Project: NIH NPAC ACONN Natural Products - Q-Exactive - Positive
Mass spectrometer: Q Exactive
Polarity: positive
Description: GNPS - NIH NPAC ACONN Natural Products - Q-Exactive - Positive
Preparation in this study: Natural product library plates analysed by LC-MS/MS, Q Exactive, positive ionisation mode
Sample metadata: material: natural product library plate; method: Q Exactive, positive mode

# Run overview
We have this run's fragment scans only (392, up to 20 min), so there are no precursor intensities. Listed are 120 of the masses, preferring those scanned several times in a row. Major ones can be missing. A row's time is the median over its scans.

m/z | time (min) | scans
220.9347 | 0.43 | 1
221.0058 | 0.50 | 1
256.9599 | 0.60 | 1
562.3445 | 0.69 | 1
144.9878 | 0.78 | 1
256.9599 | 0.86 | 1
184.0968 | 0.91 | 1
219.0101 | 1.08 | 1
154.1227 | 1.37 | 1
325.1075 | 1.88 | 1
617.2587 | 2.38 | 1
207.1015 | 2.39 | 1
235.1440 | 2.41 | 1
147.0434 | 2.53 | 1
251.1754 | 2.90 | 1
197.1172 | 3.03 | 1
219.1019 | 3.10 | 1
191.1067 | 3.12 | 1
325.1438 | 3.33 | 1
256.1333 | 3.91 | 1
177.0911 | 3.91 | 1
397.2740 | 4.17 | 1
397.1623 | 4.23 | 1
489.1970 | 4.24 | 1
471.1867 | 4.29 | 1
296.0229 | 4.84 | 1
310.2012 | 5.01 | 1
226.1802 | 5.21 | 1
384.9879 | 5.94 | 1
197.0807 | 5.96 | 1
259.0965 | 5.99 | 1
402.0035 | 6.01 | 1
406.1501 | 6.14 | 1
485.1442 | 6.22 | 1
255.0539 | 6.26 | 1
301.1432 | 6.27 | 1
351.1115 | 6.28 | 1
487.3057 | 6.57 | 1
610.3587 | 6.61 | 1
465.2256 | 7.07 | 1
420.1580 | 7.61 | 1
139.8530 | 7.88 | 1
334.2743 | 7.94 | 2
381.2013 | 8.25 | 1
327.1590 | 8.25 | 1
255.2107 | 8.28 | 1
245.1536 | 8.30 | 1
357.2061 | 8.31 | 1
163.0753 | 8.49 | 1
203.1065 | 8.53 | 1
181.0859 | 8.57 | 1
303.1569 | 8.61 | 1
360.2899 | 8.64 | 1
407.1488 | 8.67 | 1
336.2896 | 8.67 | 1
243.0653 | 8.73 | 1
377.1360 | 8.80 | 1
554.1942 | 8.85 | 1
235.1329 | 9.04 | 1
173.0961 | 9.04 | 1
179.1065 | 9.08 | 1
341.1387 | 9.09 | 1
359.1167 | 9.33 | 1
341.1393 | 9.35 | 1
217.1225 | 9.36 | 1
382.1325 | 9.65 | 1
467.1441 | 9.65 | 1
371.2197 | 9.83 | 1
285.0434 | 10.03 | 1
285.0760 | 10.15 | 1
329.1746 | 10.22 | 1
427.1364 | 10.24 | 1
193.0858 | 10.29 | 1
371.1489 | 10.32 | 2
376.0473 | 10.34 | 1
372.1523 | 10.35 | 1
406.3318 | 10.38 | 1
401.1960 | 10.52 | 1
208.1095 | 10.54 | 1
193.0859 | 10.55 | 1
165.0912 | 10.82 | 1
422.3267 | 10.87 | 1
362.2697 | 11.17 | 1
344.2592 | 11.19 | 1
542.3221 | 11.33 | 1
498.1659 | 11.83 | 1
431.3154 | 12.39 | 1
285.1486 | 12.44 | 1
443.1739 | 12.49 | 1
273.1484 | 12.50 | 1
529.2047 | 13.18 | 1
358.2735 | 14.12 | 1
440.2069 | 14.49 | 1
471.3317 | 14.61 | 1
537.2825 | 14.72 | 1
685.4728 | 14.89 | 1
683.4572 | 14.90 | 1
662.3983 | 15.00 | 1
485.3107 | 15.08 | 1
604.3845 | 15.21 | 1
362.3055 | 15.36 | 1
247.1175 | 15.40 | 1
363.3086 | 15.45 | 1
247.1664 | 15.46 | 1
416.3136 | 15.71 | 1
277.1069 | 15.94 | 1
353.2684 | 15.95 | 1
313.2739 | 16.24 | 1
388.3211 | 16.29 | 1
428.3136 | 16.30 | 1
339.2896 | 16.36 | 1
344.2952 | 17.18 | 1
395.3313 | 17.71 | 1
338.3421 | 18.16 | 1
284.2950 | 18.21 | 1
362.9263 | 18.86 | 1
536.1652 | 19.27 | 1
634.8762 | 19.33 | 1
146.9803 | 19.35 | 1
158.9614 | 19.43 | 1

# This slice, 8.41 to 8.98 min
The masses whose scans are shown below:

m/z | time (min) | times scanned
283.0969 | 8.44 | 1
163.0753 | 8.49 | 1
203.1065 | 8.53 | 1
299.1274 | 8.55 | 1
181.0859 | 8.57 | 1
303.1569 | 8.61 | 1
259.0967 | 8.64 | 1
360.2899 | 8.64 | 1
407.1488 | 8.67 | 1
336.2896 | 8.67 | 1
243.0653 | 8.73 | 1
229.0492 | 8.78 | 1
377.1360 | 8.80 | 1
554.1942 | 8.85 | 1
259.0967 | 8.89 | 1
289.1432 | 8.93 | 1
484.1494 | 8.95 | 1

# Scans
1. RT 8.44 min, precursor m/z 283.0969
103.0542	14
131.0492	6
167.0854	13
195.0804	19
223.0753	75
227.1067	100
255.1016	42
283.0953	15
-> Composition C17H15O4+; not identified further.
Annotated peaks: 283.0953 C17H15O4+ precursor | 255.1016 C16H15O3+ (loss of CO) | 227.1067 C15H15O2+ (loss of C2O2) | 223.0753 C15H11O2+ (loss of C2H4O2) | 195.0804 C14H11O+ (loss of C3H4O3) | 167.0854 C13H11+ | 131.0492 C9H7O+ | 103.0542 C8H7+

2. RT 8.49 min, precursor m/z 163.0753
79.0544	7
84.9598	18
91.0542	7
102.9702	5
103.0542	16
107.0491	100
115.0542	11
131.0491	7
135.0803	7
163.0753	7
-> Composition C10H11O2+; not identified further.
Annotated peaks: 163.0753 C10H11O2+ precursor | 135.0803 C9H11O+ (loss of CO) | 131.0491 C9H7O+ (loss of CH4O) | 115.0542 C9H7+ (loss of CH4O2) | 107.0491 C7H7O+ (loss of C3H4O) | 103.0542 C8H7+ (loss of C2H4O2) | 91.0542 C7H7+ (loss of C3H4O2) | 79.0544 C6H7+ (loss of C4H4O2)

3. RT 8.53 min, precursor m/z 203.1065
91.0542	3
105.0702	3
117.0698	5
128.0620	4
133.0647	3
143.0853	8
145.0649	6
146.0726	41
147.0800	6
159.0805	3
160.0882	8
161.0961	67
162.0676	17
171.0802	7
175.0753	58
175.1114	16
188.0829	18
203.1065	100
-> Composition C13H15O2+; not identified further.
Annotated peaks: 203.1065 C13H15O2+ precursor | 188.0829 C12H12O2+• | 175.1114 C12H15O+ (loss of CO) | 175.0753 C11H11O2+ (loss of C2H4) | 171.0802 C12H11O+ (loss of CH4O) | 162.0676 C10H10O2+• | 161.0961 C11H13O+ (loss of C2H2O) | 160.0882 C11H12O+• | 159.0805 C11H11O+ (loss of C2H4O) | 147.0800 C10H11O+ (loss of C3H4O) | 146.0726 C10H10O+• | 145.0649 C10H9O+ (loss of C3H6O) | 143.0853 C11H11+ (loss of C2H4O2) | 133.0647 C9H9O+ (loss of C4H6O) | 117.0698 C9H9+ (loss of C4H6O2) | 105.0702 C8H9+ (loss of C5H6O2) | 91.0542 C7H7+

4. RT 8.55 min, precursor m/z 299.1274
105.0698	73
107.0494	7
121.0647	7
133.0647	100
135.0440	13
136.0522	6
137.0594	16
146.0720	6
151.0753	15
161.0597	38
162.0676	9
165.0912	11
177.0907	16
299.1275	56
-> [M+H]+ of C18H18O4, probably COc1ccc(C2Oc3ccc(C=O)cc3C2C)cc1OC.
Annotated peaks: 299.1275 C18H19O4+ precursor | 177.0907 C11H13O2+ | 165.0912 C10H13O2+ | 161.0597 C10H9O2+ from *C1Oc2ccc(C=O)cc2C1C | 151.0753 C9H11O2+ | 137.0594 C8H9O2+ from *c1ccc(OC)c(OC)c1 | 135.0440 C8H7O2+ | 133.0647 C9H9O+ | 121.0647 C8H9O+ | 107.0494 C7H7O+ | 105.0698 C8H9+
Possible structures for C18H18O4 [M+H]+ (probability): COc1ccc(C2Oc3ccc(C=O)cc3C2C)cc1OC: 0.74 | not listed: 0.26

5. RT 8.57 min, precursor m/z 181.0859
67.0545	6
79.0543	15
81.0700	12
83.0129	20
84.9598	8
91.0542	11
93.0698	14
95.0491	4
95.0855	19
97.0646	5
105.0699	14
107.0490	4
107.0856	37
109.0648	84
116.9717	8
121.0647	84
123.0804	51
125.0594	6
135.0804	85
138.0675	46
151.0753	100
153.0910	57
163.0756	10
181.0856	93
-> Composition C10H13O3+; not identified further.
Annotated peaks: 181.0856 C10H13O3+ precursor | 163.0756 C10H11O2+ (loss of H2O) | 153.0910 C9H13O2+ (loss of CO) | 151.0753 C9H11O2+ (loss of CH2O) | 138.0675 C8H10O2+• | 135.0804 C9H11O+ (loss of CH2O2) | 125.0594 C7H9O2+ (loss of C3H4O) | 123.0804 C8H11O+ (loss of C2H2O2) | 121.0647 C8H9O+ (loss of C2H4O2) | 109.0648 C7H9O+ (loss of C3H4O2) | 107.0856 C8H11+ (loss of C2H2O3) | 107.0490 C7H7O+ (loss of C3H6O2) | 105.0699 C8H9+ (loss of C2H4O3) | 97.0646 C6H9O+ (loss of C4H4O2) | 95.0855 C7H11+ (loss of C3H2O3) | 95.0491 C6H7O+ (loss of C4H6O2) | 93.0698 C7H9+ (loss of C3H4O3) | 91.0542 C7H7+ (loss of C3H6O3) | 83.0129 C4H3O2+ (loss of C6H10O) | 81.0700 C6H9+ | 79.0543 C6H7+ | 67.0545 C5H7+

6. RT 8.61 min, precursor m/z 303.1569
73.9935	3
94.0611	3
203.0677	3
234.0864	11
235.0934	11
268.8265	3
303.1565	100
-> Ion formula probably C16H24NaO4+.
Annotated peaks: 303.1565 C16H24NaO4+ precursor | 235.0934 C11H16NaO4+ (loss of C5H8) | 234.0864 C11H15NaO4+• | 203.0677 C10H12NaO3+

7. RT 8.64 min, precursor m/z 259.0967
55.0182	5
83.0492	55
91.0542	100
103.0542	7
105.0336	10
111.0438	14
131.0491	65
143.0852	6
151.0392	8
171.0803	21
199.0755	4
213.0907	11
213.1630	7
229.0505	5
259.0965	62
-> Composition C15H15O4+; not identified further.
Annotated peaks: 259.0965 C15H15O4+ precursor | 229.0505 C13H9O4+ (loss of C2H6) | 213.0907 C14H13O2+ (loss of CH2O2) | 199.0755 C13H11O2+ (loss of C2H4O2) | 171.0803 C12H11O+ (loss of C3H4O3) | 151.0392 C8H7O3+ | 143.0852 C11H11+ | 131.0491 C9H7O+ | 111.0438 C6H7O2+ | 105.0336 C7H5O+ | 103.0542 C8H7+ | 91.0542 C7H7+ | 83.0492 C5H7O+ | 55.0182 C3H3O+

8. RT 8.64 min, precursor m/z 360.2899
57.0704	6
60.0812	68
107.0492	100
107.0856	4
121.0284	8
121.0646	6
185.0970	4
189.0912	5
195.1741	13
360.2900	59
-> Composition C23H38NO2+; not identified further.
Annotated peaks: 360.2900 C23H38NO2+ precursor | 195.1741 C13H23O+ | 189.0912 C12H13O2+ | 185.0970 C13H13O+ | 121.0646 C8H9O+ | 121.0284 C7H5O2+ | 107.0856 C8H11+ | 107.0492 C7H7O+ | 60.0812 C3H10N+ | 57.0704 C4H9+

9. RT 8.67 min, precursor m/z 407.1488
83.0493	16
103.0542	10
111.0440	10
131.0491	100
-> Composition C24H23O6+; not identified further. Class: Cinnamic acids and derivatives.
Annotated peaks: 131.0491 C9H7O+ | 111.0440 C6H7O2+ | 103.0542 C8H7+ | 83.0493 C5H7O+
Possible structures (probability): O=C(C=Cc1ccccc1)OC1COC2C(OC(=O)C=Cc3ccccc3)COC12 as [M+H]+: 0.11 | bis[(E)-3-phenylprop-2-enoyl] hexanedioate, O=C(C=Cc1ccccc1)OC(=O)CCCCC(=O)OC(=O)C=Cc1ccccc1 as [M+H]+: 0.09 | COC1OCC(OC(=O)C=Cc2ccccc2)C(O)C1OC(=O)C=Cc1ccccc1 as [M+H-H2O]+: 0.04 | not listed: 0.76

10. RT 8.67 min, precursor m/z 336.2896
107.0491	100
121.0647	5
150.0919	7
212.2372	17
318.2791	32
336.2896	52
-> C21H38NO2+; most likely C21H37NO2 as [M+H]+. No structure assigned. Class: Benzene and substituted derivatives.
Annotated peaks: 336.2896 C21H38NO2+ precursor | 318.2791 C21H36NO+ (loss of H2O) | 212.2372 C14H30N+ | 150.0919 C9H12NO+ | 121.0647 C8H9O+ | 107.0491 C7H7O+

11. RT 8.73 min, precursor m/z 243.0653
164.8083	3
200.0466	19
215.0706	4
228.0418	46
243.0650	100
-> C14H11O4+; most likely C14H10O4 as [M+H]+. No structure assigned.
Annotated peaks: 243.0650 C14H11O4+ precursor | 228.0418 C13H8O4+• | 215.0706 C13H11O3+ (loss of CO) | 200.0466 C12H8O3+•
Possible structures for C14H10O4 [M+H]+ (probability): 5-hydroxy-3-methoxyxanthone, COc1ccc2c(=O)c3cccc(O)c3oc2c1: 0.11 | 7-hydroxy-8-methoxybenzo[c]chromen-6-one, COc1ccc2c(c1O)c(=O)oc1ccccc12: 0.06 | 5-Hydroxy-2-methoxyxanthone, COc1ccc2oc3c(O)cccc3c(=O)c2c1: 0.06 | not listed: 0.77

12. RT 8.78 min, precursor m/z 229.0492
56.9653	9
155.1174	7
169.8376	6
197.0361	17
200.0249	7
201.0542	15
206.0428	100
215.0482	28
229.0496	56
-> Ion formula probably C13H9O4+. A better scan would help confirm this. Some main peaks are unassigned, so the spectrum may be mixed.

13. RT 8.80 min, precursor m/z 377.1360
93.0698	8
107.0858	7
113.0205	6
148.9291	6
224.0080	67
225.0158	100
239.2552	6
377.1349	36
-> C21H22NaO5+; most likely C21H22O5 as [M+Na]+. No structure assigned.
Annotated peaks: 377.1349 C21H22NaO5+ precursor | 225.0158 C11H6NaO4+ | 113.0205 C3H6NaO3+ | 107.0858 C8H11+ | 93.0698 C7H9+
Possible structures for C21H22O5 [M+Na]+ (probability): Notopterol, CC(C)=CC(O)CC(C)=CCOc1c2ccoc2cc2oc(=O)ccc12: 0.12 | Lansiumarin C, C=C(C)C(O)CCC(C)=CCOc1c2occc2cc2ccc(=O)oc12: 0.09 | CC=C(COc1c2ccoc2cc2oc(=O)ccc12)CC(O)C=C(C)C: 0.06 | Epoxybergamottin, CC(=CCOc1c2ccoc2cc2oc(=O)ccc12)CCC1OC1(C)C: 0.05 | CC(=CCOc1c2occc2cc2ccc(=O)oc12)CCC1OC1(C)C: 0.05 | not listed: 0.63

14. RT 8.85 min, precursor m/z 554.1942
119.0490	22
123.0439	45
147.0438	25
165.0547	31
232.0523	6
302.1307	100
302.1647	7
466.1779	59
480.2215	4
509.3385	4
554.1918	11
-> Tentative formulas, best first: C29H33NO8P+, score 0.85. Top candidate: [M+H]+ of C29H32NO8P. Assuming C29H33NO8P+: fragments: 466.1779 C26H29NO5P+, 165.0547 C9H9O3+, 147.0438 C9H7O2+, 123.0439 C7H7O2+, 119.0490 C8H7O+.

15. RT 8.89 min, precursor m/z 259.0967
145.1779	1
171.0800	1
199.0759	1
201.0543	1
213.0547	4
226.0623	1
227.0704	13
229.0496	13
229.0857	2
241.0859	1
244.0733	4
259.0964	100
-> C15H14O4, seen as [M+H]+. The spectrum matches Xanthoxyletin, c1(OC)c2c(cc3oc(=O)ccc13)OC(C)(C)C=C2 (MSI level 2). (Phenylpropanoids and polyketides / Coumarins and derivatives).
Annotated peaks: 259.0964 C15H15O4+ precursor | 244.0733 C14H12O4+• | 241.0859 C15H13O3+ (loss of H2O) | 229.0857 C14H13O3+ (loss of CH2O) | 229.0496 C13H9O4+ (loss of C2H6) | 227.0704 C14H11O3+ (loss of CH4O) | 213.0547 C13H9O3+ (loss of C2H6O) | 201.0543 C12H9O3+ (loss of C3H6O)

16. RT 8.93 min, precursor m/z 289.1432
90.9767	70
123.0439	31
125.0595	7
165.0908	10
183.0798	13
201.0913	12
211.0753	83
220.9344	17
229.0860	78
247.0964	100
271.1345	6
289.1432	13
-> C17H21O4+; most likely C17H20O4 as [M+H]+. No structure assigned.
Annotated peaks: 289.1432 C17H21O4+ precursor | 247.0964 C14H15O4+ (loss of C3H6) | 229.0860 C14H13O3+ (loss of C3H8O) | 211.0753 C14H11O2+ | 201.0913 C13H13O2+ (loss of C4H8O2) | 183.0798 C13H11O+ | 165.0908 C10H13O2+ | 125.0595 C7H9O2+ | 123.0439 C7H7O2+

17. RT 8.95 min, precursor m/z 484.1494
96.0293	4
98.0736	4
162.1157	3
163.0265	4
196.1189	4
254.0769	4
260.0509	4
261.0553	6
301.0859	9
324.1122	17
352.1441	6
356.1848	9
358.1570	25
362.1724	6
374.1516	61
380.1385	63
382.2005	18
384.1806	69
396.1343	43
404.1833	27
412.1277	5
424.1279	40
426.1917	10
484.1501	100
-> Precursor loses C2H4O2 to 424.1279, HPO3 to 404.1833. Tentative formulas, best first: C23H28NNaO7P+, score 0.13.

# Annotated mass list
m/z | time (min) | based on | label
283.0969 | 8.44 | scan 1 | C17H15O4+
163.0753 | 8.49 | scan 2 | C10H11O2+
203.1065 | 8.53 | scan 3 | C13H15O2+
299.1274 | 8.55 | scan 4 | likely COc1ccc(C2Oc3ccc(C=O)cc3C2C)cc1OC, C18H18O4 [M+H]+
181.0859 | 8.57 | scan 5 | C10H13O3+
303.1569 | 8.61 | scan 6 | tentatively C16H24NaO4+
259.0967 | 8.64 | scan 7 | C15H15O4+
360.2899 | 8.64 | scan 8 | C23H38NO2+
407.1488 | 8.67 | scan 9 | C24H23O6+
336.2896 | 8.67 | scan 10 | probably C21H37NO2 [M+H]+
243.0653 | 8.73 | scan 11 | probably C14H10O4 [M+H]+
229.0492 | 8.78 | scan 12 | tentatively C13H9O4+ (the spectrum may be mixed)
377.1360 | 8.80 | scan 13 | probably C21H22O5 [M+Na]+
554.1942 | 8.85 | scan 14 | not assigned
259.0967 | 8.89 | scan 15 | putatively Xanthoxyletin, C15H14O4 [M+H]+
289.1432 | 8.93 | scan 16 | probably C17H20O4 [M+H]+
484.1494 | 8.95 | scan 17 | not assigned